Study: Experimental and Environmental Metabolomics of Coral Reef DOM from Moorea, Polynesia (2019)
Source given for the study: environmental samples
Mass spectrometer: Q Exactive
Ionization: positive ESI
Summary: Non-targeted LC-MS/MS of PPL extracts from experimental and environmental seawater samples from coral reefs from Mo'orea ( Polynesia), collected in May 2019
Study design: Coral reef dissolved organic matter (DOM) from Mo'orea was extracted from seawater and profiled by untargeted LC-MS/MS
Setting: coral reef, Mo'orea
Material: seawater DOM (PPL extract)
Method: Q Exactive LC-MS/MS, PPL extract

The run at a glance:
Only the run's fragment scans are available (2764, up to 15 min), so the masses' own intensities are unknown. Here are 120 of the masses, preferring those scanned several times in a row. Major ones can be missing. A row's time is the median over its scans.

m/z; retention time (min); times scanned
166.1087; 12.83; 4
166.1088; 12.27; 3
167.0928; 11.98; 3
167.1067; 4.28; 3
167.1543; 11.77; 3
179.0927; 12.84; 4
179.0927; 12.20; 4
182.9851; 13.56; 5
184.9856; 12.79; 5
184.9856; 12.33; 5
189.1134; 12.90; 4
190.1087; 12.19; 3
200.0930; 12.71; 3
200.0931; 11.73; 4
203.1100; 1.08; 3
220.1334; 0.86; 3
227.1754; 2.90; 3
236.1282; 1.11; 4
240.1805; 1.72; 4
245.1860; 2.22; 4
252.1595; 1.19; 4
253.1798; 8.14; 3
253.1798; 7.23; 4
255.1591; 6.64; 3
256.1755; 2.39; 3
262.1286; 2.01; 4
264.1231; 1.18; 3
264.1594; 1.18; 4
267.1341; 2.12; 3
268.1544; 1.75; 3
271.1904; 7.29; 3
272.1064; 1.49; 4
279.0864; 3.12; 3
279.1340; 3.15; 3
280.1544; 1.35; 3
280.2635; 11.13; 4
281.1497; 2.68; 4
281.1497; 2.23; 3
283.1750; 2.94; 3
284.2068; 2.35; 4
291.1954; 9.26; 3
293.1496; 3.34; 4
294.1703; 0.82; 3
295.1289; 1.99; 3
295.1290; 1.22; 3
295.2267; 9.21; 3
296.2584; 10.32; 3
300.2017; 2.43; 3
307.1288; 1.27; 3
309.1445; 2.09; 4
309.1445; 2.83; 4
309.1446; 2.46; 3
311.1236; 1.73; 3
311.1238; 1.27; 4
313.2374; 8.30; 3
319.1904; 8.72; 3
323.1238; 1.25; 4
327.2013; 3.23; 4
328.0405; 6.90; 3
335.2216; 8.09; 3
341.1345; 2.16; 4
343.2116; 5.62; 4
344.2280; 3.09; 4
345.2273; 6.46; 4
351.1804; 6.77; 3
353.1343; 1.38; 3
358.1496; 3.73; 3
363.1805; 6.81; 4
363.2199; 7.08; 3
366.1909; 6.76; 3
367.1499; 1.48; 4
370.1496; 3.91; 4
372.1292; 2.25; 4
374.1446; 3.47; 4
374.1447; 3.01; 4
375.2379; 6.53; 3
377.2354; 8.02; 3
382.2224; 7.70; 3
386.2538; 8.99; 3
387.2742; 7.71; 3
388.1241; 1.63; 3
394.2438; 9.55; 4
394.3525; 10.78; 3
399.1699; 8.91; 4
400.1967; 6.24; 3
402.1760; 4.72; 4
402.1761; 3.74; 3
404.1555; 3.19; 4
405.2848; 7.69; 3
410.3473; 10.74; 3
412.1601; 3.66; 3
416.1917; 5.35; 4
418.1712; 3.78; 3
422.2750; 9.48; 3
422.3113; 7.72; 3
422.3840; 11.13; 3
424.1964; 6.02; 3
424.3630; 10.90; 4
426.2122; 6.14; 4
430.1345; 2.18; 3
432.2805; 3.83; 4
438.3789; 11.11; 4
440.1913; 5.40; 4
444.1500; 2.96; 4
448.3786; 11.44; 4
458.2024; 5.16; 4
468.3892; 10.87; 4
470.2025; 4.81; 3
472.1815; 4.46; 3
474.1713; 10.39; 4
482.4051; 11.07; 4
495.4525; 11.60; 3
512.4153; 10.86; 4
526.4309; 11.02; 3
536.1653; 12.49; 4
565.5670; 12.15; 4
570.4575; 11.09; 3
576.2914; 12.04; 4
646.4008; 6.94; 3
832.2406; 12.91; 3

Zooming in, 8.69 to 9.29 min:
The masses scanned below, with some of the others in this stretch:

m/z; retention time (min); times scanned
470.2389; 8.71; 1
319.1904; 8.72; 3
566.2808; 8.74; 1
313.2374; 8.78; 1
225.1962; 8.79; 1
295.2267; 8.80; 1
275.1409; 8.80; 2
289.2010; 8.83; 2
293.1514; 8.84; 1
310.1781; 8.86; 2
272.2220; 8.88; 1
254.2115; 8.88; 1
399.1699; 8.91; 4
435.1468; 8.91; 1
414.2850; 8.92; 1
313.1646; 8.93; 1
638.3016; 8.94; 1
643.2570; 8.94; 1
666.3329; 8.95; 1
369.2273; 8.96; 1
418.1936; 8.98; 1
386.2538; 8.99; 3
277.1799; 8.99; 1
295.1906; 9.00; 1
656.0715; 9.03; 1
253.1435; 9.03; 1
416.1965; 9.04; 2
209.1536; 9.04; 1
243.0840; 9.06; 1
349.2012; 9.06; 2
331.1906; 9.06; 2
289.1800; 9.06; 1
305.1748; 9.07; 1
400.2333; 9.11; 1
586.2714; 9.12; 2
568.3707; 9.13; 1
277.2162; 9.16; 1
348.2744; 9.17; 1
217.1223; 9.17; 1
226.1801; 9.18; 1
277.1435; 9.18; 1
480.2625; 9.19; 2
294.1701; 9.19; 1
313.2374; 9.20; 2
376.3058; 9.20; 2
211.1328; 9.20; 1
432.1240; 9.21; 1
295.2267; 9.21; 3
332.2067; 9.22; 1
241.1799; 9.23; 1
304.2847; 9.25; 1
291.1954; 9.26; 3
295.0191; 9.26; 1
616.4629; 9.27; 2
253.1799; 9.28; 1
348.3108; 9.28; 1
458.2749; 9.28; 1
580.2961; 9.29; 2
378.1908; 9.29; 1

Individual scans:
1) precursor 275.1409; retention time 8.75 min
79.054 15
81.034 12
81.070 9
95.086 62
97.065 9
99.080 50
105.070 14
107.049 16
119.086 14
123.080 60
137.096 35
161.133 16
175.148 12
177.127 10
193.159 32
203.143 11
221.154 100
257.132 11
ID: Ion formula probably C15H24KO2+. This ion alone may not settle the call. Confidence 0.58.
Assigned peaks: 79.054 C6H7+; 81.034 C5H5O+; 81.070 C6H9+; 95.086 C7H11+; 97.065 C6H9O+; 99.080 C6H11O+; 105.070 C8H9+; 107.049 C7H7O+; 119.086 C9H11+; 123.080 C8H11O+; 137.096 C9H13O+; 161.133 C12H17+; 175.148 C13H19+ loss of C2H5KO2; 177.127 C12H17O+ loss of C3H7KO; 193.159 C13H21O+ loss of C2H3KO; 203.143 C14H19O+; 221.154 C14H21O2+ loss of CH3K

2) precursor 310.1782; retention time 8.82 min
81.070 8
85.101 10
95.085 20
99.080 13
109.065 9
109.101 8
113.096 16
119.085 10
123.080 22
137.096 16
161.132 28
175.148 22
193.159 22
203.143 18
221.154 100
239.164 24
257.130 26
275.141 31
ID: Likely formula C15H29NO3 ([M+K]+, ion C15H29KNO3+). This ion alone may not settle the call. Confidence 0.83.
Assigned peaks: 81.070 C6H9+; 85.101 C6H13+; 95.085 C7H11+; 99.080 C6H11O+; 109.065 C7H9O+; 109.101 C8H13+; 113.096 C7H13O+; 119.085 C9H11+; 123.080 C8H11O+; 137.096 C9H13O+; 161.132 C12H17+; 175.148 C13H19+; 193.159 C13H21O+; 203.143 C14H19O+; 221.154 C14H21O2+; 239.164 C14H23O3+; 257.130 C15H22KO+ loss of 2 H2O + NH3; 275.141 C15H24KO2+ loss of H2O + NH3

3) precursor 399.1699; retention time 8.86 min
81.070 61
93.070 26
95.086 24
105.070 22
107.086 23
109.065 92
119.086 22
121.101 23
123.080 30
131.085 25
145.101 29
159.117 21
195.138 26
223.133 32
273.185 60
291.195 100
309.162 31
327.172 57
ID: Fragments with one fitting formula: 159.117 C12H15+, 145.101 C11H13+, 131.085 C10H11+, 123.080 C8H11O+, 121.101 C9H13+, 119.086 C9H11+, 109.065 C7H9O+, 107.086 C8H11+, 105.070 C8H9+, 95.086 C7H11+, 93.070 C7H9+, 81.070 C6H9+. Formula: undetermined. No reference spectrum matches.

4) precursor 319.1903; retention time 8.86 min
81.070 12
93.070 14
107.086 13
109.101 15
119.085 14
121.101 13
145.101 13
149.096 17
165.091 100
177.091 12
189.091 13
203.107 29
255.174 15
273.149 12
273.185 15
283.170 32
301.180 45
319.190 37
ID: Level 3: related to the [M+H]+ ion of 3,8,12,16-tetramethyl-7,18-dioxatricyclo[13.3.0.06,8]octadeca-2,11,15-trien-17-one, CC1=CCCC2(C)OC2CCC(C)=CC2OC(=O)C(C)=C2CC1, with +O -CH2 (+1.9793 Da). Ion C19H27O4+, neutral C19H26O4. The link is tentative.
Assigned peaks: 81.070 C6H9+; 93.070 C7H9+; 107.086 C8H11+; 109.101 C8H13+; 119.085 C9H11+; 121.101 C9H13+; 145.101 C11H13+; 149.096 C10H13O+; 165.091 C10H13O2+; 177.091 C11H13O2+; 203.107 C13H15O2+; 255.174 C18H23O+ loss of CH2O2 + H2O; 273.185 C18H25O2+ loss of CH2O2; 283.170 C19H23O2+ loss of 2 H2O; 301.180 C19H25O3+ loss of H2O; 319.190 C19H27O4+ (precursor)

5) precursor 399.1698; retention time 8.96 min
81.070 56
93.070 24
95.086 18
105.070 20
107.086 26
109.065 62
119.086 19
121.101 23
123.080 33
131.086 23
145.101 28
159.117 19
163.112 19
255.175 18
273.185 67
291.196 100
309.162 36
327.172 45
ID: Fragments with one fitting formula: 163.112 C11H15O+, 159.117 C12H15+, 145.101 C11H13+, 131.086 C10H11+, 123.080 C8H11O+, 121.101 C9H13+, 119.086 C9H11+, 109.065 C7H9O+, 107.086 C8H11+, 105.070 C8H9+, 95.086 C7H11+, 93.070 C7H9+, 81.070 C6H9+. Formula: undetermined. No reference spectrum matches.

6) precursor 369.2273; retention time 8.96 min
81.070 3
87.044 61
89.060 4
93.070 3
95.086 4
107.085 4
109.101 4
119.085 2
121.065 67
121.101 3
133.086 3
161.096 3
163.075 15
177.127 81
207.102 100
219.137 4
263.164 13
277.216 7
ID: [M+H]+ of C20H32O6, probably Cc1cc(CCC(=O)OCCOCCOCCO)cc(C(C)(C)C)c1O. Confidence 0.71. Likely class: Benzene and substituted derivatives.
Ranked candidates for C20H32O6 [M+H]+: 0.71 Cc1cc(CCC(=O)OCCOCCOCCO)cc(C(C)(C)C)c1O; 0.29 other
Assigned peaks: 87.044 C4H7O2+; 121.065 C8H9O+; 163.075 C10H11O2+; 177.127 C12H17O+ from *Cc1cc(C)c(O)c(C(C)(C)C)c1; 207.102 C12H15O3+; 263.164 C16H23O3+ from *CCOC(=O)CCc1cc(C)c(O)c(C(C)(C)C)c1; 277.216 C18H29O2+ loss of C2H4O4

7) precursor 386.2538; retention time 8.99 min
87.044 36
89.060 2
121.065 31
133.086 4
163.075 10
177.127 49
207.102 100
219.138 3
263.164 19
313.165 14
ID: Comes out with scan 6, and the two masses fit one molecule, C20H32O6, as [M+H]+ there and [M+NH4]+ here. [M+NH4]+ of C20H32O6, probably Cc1cc(CCC(=O)OCCOCCOCCO)cc(C(C)(C)C)c1O. Confidence 0.80. Likely class: Benzene and substituted derivatives.
Ranked candidates for C20H32O6 [M+NH4]+: 0.80 Cc1cc(CCC(=O)OCCOCCOCCO)cc(C(C)(C)C)c1O; 0.20 other
Assigned peaks: 87.044 C4H7O2+; 121.065 C8H9O+; 163.075 C10H11O2+; 177.127 C12H17O+ from *Cc1cc(C)c(O)c(C(C)(C)C)c1; 207.102 C12H15O3+; 313.165 C16H25O6+ from *c1cc(CCC(=O)OCCOCCOCCO)cc(C)c1O

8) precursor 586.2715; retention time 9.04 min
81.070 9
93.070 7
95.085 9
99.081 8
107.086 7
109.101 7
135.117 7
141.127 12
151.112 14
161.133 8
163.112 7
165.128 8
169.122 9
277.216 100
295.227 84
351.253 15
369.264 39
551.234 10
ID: Neutral losses: H2O + NH3 to 551.234. Fragments with one fitting formula: 169.122 C10H17O2+, 165.128 C11H17O+, 163.112 C11H15O+, 161.133 C12H17+, 151.112 C10H15O+, 141.127 C9H17O+, 135.117 C10H15+, 109.101 C8H13+, 107.086 C8H11+, 99.081 C6H11O+, 95.085 C7H11+, 93.070 C7H9+, 81.070 C6H9+. Formula: undetermined. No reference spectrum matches.

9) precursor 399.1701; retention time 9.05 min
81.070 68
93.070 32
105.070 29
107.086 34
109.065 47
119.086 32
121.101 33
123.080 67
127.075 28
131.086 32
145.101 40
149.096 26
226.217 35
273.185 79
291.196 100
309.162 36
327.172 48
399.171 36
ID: Fragments with one fitting formula: 149.096 C10H13O+, 145.101 C11H13+, 131.086 C10H11+, 127.075 C7H11O2+, 123.080 C8H11O+, 121.101 C9H13+, 119.086 C9H11+, 109.065 C7H9O+, 107.086 C8H11+, 105.070 C8H9+, 93.070 C7H9+, 81.070 C6H9+. Formula: undetermined. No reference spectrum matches.

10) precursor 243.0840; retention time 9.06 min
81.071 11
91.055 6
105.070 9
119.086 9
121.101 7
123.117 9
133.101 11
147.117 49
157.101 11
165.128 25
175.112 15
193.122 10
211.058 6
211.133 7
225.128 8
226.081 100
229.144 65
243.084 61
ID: The ion is C15H15OS+. This scan alone may not settle the call.

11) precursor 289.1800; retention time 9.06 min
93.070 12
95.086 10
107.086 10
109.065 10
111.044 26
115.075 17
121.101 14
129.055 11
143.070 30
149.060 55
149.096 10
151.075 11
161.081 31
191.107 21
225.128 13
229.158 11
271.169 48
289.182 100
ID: Neutral losses: H2O to 271.169, C2H4O2 to 229.158. Fragments with one fitting formula: 151.075 C9H11O2+, 149.096 C10H13O+, 143.070 C7H11O3+, 129.055 C6H9O3+, 121.101 C9H13+, 115.075 C6H11O2+, 111.044 C6H7O2+, 109.065 C7H9O+, 107.086 C8H11+, 95.086 C7H11+, 93.070 C7H9+. Formula: undetermined. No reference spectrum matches.

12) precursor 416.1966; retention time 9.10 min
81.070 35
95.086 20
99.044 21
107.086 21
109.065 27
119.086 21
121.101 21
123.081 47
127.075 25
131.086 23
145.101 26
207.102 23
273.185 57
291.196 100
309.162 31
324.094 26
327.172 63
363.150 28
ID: Fragments with one fitting formula: 145.101 C11H13+, 131.086 C10H11+, 127.075 C7H11O2+, 123.081 C8H11O+, 121.101 C9H13+, 119.086 C9H11+, 109.065 C7H9O+, 107.086 C8H11+, 99.044 C5H7O2+, 95.086 C7H11+, 81.070 C6H9+. Formula: undetermined. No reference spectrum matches.

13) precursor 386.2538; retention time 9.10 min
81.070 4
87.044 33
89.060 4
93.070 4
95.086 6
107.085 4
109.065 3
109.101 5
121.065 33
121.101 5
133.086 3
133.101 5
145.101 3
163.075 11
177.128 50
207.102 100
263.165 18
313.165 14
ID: Elutes with scan 6, and the two masses fit one molecule, C20H32O6, as [M+H]+ there and [M+NH4]+ here. [M+NH4]+ of C20H32O6, probably Cc1cc(CCC(=O)OCCOCCOCCO)cc(C(C)(C)C)c1O. Confidence 0.78. Likely class: Benzene and substituted derivatives.
Ranked candidates for C20H32O6 [M+NH4]+: 0.78 Cc1cc(CCC(=O)OCCOCCOCCO)cc(C(C)(C)C)c1O; 0.22 other
Assigned peaks: 87.044 C4H7O2+; 93.070 C7H9+; 95.086 C7H11+; 109.101 C8H13+; 121.065 C8H9O+; 121.101 C9H13+; 133.101 C10H13+; 163.075 C10H11O2+; 177.128 C12H17O+ from *Cc1cc(C)c(O)c(C(C)(C)C)c1; 207.102 C12H15O3+; 313.165 C16H25O6+ from *c1cc(CCC(=O)OCCOCCOCCO)cc(C)c1O

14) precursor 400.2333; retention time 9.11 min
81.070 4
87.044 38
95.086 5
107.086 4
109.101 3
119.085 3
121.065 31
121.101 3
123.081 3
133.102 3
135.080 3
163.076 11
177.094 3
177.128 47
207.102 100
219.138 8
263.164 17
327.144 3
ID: Likely formula C20H30O7 ([M+NH4]+, ion C20H34NO7+). Confidence 0.76. Likely class: Benzene and substituted derivatives.
Ranked candidates for C20H30O7 [M+NH4]+: 0.10 Cc1cc(CCC(=O)OCCOCCOCC(=O)O)cc(C(C)(C)C)c1O (in silico); 0.90 other
Assigned peaks: 87.044 C4H7O2+; 95.086 C7H11+; 121.065 C8H9O+; 163.076 C10H11O2+; 177.128 C12H17O+; 207.102 C12H15O3+; 219.138 C14H19O2+; 263.164 C16H23O3+

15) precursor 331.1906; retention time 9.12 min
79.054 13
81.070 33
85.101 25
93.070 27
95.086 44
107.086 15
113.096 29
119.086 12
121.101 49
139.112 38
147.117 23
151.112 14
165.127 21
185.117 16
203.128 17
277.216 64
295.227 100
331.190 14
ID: The ion is C20H27O4+. Confidence 0.99.
Assigned peaks: 79.054 C6H7+; 81.070 C6H9+; 85.101 C6H13+; 93.070 C7H9+; 95.086 C7H11+; 107.086 C8H11+; 113.096 C7H13O+; 119.086 C9H11+; 121.101 C9H13+; 139.112 C9H15O+; 147.117 C11H15+; 151.112 C10H15O+; 165.127 C11H17O+; 185.117 C10H17O3+; 203.128 C10H19O4+; 331.190 C20H27O4+ (precursor)

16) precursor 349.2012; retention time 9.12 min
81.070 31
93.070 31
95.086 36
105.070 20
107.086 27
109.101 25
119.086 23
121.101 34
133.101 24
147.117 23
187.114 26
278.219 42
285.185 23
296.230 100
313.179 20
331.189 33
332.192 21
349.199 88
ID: Neutral losses: 2 H2O to 313.179, CH2O2 + H2O to 285.185. Fragments with one fitting formula: 147.117 C11H15+, 133.101 C10H13+, 121.101 C9H13+, 119.086 C9H11+, 109.101 C8H13+, 107.086 C8H11+, 105.070 C8H9+, 95.086 C7H11+, 93.070 C7H9+, 81.070 C6H9+. Formula: undetermined. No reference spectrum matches.

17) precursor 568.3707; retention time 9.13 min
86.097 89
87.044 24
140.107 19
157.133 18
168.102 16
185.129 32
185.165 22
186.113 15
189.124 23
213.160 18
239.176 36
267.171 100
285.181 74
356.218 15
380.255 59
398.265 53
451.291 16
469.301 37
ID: Ion formula probably C28H50N5O7+. Confidence 0.81.
Ranked candidates for C28H49N5O7 [M+H]+: 0.12 Nodupetide, CCC(C)C1CC(=O)NCC(=O)NC(C(C)C)C(=O)NC(CC(C)C)C(=O)NC(C)C(=O)NC(C(C)C)C(=O)O1; 0.06 Isariin C, CCCCCCC1CC(=O)NCC(=O)NC(C(C)C)C(=O)NC(CC(C)C)C(=O)NC(C)C(=O)NC(C)C(=O)O1; 0.03 CCCCC1CC(=O)NCC(=O)NC(C(C)C)C(=O)NC(CC(C)C)C(=O)NC(C)C(=O)NC(C(C)C)C(=O)O1; 0.79 other
Assigned peaks: 86.097 C5H12N+; 87.044 C4H7O2+; 140.107 C8H14NO+; 157.133 C8H17N2O+; 168.102 C9H14NO2+; 185.129 C9H17N2O2+; 185.165 C10H21N2O+; 186.113 C9H16NO3+; 189.124 C8H17N2O3+; 213.160 C11H21N2O2+; 239.176 C13H23N2O2+; 267.171 C14H23N2O3+; 285.181 C14H25N2O4+; 356.218 C17H30N3O5+; 380.255 C20H34N3O4+; 398.265 C20H36N3O5+; 451.291 C23H39N4O5+; 469.301 C23H41N4O6+ loss of C5H9NO

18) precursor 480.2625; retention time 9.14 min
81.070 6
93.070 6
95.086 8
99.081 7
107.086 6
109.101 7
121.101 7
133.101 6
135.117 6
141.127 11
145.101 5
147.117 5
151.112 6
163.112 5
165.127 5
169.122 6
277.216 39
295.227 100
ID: Ion formula probably C22H40NO10+. What was isolated is the M+2 isotope of that ion. Confidence 0.59.

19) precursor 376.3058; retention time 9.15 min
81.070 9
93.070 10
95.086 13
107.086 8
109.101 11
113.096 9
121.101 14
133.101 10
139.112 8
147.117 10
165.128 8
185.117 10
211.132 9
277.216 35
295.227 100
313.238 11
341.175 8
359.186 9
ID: Likely formula C20H38O5 ([M+NH4]+, ion C20H42NO5+). Confidence 0.79.
Assigned peaks: 81.070 C6H9+; 93.070 C7H9+; 95.086 C7H11+; 107.086 C8H11+; 109.101 C8H13+; 113.096 C7H13O+; 121.101 C9H13+; 133.101 C10H13+; 139.112 C9H15O+; 147.117 C11H15+; 165.128 C11H17O+; 185.117 C10H17O3+; 277.216 C18H29O2+; 295.227 C18H31O3+; 313.238 C18H33O4+

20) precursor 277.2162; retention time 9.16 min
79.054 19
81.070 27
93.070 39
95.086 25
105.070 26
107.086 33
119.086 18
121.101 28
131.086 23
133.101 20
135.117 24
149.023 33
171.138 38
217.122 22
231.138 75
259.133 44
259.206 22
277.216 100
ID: The ion is C18H29O2+. Confidence 1.00.
Assigned peaks: 79.054 C6H7+; 81.070 C6H9+; 93.070 C7H9+; 95.086 C7H11+; 105.070 C8H9+; 107.086 C8H11+; 119.086 C9H11+; 121.101 C9H13+; 131.086 C10H11+; 133.101 C10H13+; 135.117 C10H15+; 171.138 C10H19O2+; 259.206 C18H27O+ loss of H2O; 277.216 C18H29O2+ (precursor)

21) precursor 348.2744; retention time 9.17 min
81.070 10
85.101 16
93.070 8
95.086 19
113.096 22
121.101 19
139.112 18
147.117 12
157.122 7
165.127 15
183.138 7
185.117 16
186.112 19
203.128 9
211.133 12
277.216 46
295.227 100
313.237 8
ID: Tentatively the lipid FA 18:1;O3 (C18H34O5, [M+NH4]+). Confidence 0.58.
Assigned peaks: 81.070 C6H9+; 85.101 C6H13+; 93.070 C7H9+; 95.086 C7H11+; 113.096 C7H13O+; 121.101 C9H13+; 139.112 C9H15O+; 147.117 C11H15+; 157.122 C9H17O2+; 165.127 C11H17O+; 183.138 C11H19O2+; 185.117 C10H17O3+; 186.112 C9H16NO3+; 203.128 C10H19O4+; 277.216 C18H29O2+; 295.227 C18H31O3+ loss of 2 H2O + NH3; 313.237 C18H33O4+ loss of H2O + NH3

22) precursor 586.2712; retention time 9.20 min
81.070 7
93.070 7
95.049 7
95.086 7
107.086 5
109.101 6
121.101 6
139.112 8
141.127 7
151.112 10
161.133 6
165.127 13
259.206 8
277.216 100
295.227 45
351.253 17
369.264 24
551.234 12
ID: Neutral losses: H2O + NH3 to 551.234. Ranked ion formulas (unconfirmed): C24H44NO15+, score 0.79. If right, neutral C24H40O15, [M+NH4]+. Under C24H44NO15+: assigned ions: 551.234 C24H39O14+, 369.264 C21H37O5+, 351.253 C21H35O4+, 295.227 C18H31O3+, 277.216 C18H29O2+, 259.206 C18H27O+, 165.127 C11H17O+, 161.133 C12H17+, 151.112 C10H15O+, 141.127 C9H17O+, 139.112 C9H15O+, 121.101 C9H13+, 109.101 C8H13+, 107.086 C8H11+, 95.086 C7H11+, 95.049 C6H7O+, 93.070 C7H9+, 81.070 C6H9+. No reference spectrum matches.

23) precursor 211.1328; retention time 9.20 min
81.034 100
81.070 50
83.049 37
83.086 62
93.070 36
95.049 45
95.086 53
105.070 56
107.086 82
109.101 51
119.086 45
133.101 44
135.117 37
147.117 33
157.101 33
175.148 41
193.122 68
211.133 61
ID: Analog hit: Brassylic acid | O=C(O)CCCCCCCCCCCC(=O)O | [M+H-H2O]+ | delta -16.0313 | -CH4. That gives C12H19O3+. The formula is firmer than the structure.
Assigned peaks: 81.034 C5H5O+; 81.070 C6H9+; 83.049 C5H7O+; 83.086 C6H11+; 93.070 C7H9+; 95.049 C6H7O+; 95.086 C7H11+; 105.070 C8H9+; 107.086 C8H11+; 109.101 C8H13+; 119.086 C9H11+ loss of C3H8O3; 133.101 C10H13+ loss of C2H6O3; 135.117 C10H15+ loss of C2H4O3; 147.117 C11H15+ loss of CH2O2 + H2O; 157.101 C12H13+ loss of 3 H2O; 193.122 C12H17O2+ loss of H2O; 211.133 C12H19O3+ (precursor)

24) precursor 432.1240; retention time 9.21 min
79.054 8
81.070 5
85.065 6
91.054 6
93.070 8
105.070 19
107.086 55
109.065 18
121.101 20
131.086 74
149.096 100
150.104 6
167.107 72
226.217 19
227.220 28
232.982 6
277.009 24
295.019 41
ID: Fragments with one fitting formula: 167.107 C10H15O2+, 149.096 C10H13O+, 131.086 C10H11+, 121.101 C9H13+, 109.065 C7H9O+, 107.086 C8H11+, 105.070 C8H9+, 93.070 C7H9+, 91.054 C7H7+, 85.065 C5H9O+, 81.070 C6H9+, 79.054 C6H7+. Formula: undetermined. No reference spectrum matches.

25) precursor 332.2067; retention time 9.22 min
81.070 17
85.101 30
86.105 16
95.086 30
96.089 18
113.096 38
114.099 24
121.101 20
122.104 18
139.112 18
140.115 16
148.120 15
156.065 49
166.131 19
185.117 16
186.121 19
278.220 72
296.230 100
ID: Likely formula C16H29NO6 ([M+H]+, ion C16H30NO6+). Much of the strong signal is not assigned to this ion.

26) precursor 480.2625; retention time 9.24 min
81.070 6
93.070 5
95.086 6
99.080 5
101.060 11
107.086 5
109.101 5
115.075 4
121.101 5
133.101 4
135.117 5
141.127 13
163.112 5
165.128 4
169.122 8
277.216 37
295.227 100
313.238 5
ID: Fragments with one fitting formula: 169.122 C10H17O2+, 141.127 C9H17O+, 135.117 C10H15+, 107.086 C8H11+, 101.060 C5H9O2+, 99.080 C6H11O+, 95.086 C7H11+, 81.070 C6H9+. Ranked ion formulas (unconfirmed): C22H42NO8S+, score 0.37. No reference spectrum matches.

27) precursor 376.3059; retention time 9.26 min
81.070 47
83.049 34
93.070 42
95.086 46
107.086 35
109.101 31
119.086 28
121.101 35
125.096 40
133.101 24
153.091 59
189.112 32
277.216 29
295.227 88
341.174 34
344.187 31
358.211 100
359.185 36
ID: Likely formula C20H38O5 ([M+NH4]+, ion C20H42NO5+). Confidence 0.76.
Assigned peaks: 81.070 C6H9+; 83.049 C5H7O+; 93.070 C7H9+; 95.086 C7H11+; 107.086 C8H11+; 109.101 C8H13+; 119.086 C9H11+; 121.101 C9H13+; 125.096 C8H13O+; 133.101 C10H13+; 153.091 C9H13O2+; 189.112 C9H17O4+; 277.216 C18H29O2+; 295.227 C18H31O3+

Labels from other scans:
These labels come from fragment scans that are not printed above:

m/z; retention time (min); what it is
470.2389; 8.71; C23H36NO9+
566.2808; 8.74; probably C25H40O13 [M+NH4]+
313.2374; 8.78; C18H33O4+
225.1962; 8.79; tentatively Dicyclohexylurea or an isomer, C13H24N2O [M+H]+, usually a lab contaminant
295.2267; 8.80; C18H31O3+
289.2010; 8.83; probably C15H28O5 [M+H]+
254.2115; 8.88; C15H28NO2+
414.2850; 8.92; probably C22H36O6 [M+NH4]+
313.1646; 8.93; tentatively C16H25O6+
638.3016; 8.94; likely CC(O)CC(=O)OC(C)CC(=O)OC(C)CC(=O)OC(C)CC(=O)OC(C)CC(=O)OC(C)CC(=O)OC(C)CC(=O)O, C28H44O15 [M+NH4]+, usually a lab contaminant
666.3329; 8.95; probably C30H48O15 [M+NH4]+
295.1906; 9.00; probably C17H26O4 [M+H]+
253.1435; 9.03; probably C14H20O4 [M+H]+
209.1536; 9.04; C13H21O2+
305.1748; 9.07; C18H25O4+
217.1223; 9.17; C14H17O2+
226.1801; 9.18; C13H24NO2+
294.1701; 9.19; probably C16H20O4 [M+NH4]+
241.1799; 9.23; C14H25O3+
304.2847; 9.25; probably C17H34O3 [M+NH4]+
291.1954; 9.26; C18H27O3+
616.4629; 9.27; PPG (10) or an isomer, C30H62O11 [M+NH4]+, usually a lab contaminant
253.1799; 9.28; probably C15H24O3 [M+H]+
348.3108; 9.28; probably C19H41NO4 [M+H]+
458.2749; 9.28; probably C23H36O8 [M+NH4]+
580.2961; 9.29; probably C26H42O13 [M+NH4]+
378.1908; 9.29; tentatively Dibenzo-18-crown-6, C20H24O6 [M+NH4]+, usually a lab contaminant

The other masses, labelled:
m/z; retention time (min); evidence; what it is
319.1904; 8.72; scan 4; probably C19H26O4 [M+H]+
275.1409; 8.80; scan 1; tentatively C15H24KO2+
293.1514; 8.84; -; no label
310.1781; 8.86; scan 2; probably C15H29NO3 [M+K]+
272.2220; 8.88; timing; probably [M+H]+ of the molecule that gives 310.1781 (C15H29NO3)
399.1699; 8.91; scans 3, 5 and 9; no label
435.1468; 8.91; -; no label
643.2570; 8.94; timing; probably [M+Na]+ of the molecule that gives 638.3016 (C28H44O15), usually a lab contaminant
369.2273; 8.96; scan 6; likely Cc1cc(CCC(=O)OCCOCCOCCO)cc(C(C)(C)C)c1O, C20H32O6 [M+H]+, usually a lab contaminant
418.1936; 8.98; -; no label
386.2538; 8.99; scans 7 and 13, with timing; probably [M+NH4]+ of the molecule that gives 369.2273 (likely Cc1cc(CCC(=O)OCCOCCOCCO)cc(C(C)(C)C)c1O), usually a lab contaminant
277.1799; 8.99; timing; probably [M+H-H2O]+ of the molecule that gives 295.1906 (C17H26O4)
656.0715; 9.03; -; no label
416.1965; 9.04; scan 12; no label
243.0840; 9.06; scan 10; probably C15H15OS+
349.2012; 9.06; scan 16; no label
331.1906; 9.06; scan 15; C20H27O4+
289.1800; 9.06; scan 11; no label
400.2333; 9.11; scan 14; probably C20H30O7 [M+NH4]+
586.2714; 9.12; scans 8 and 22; no label
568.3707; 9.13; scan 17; tentatively C28H50N5O7+
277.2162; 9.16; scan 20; C18H29O2+
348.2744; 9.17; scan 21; tentatively FA 18:1;O3, C18H34O5 [M+NH4]+
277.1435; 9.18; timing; probably [M+H]+ of the molecule that gives 294.1701 (C16H20O4)
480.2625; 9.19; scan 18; perhaps an isotope peak of C22H40NO10+
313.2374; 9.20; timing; probably [M+H-H2O]+ of the molecule that gives 348.2744 (tentatively FA 18:1;O3)
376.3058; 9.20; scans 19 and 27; probably C20H38O5 [M+NH4]+
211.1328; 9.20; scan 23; C12H19O3+
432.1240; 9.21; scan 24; no label
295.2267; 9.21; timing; probably [M+H-2H2O]+ of the molecule that gives 348.2744 (tentatively FA 18:1;O3)
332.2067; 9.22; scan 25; probably C16H29NO6 [M+H]+ (the spectrum may be mixed)
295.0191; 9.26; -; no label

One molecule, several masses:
- At 8.86 min, 2 masses probably come from one molecule, C15H29NO3: 310.1781 [M+K]+ and 272.2220 [M+H]+.
- At 8.94 min, 2 masses probably come from one molecule, likely CC(O)CC(=O)OC(C)CC(=O)OC(C)CC(=O)OC(C)CC(=O)OC(C)CC(=O)OC(C)CC(=O)OC(C)CC(=O)O (C28H44O15), usually a lab contaminant: 638.3016 [M+NH4]+ and 643.2570 [M+Na]+.
- At 8.96 min, 2 masses probably come from one molecule, likely Cc1cc(CCC(=O)OCCOCCOCCO)cc(C(C)(C)C)c1O (C20H32O6), usually a lab contaminant: 369.2273 [M+H]+ and 386.2538 [M+NH4]+.
- At 9.00 min, 2 masses probably come from one molecule, C17H26O4: 295.1906 [M+H]+ and 277.1799 [M+H-H2O]+.
- At 9.17 min, 3 masses probably come from one molecule, tentatively FA 18:1;O3 (C18H34O5): 348.2744 [M+NH4]+, 313.2374 [M+H-H2O]+ and 295.2267 [M+H-2H2O]+.
- At 9.19 min, 2 masses probably come from one molecule, C16H20O4: 294.1701 [M+NH4]+ and 277.1435 [M+H]+.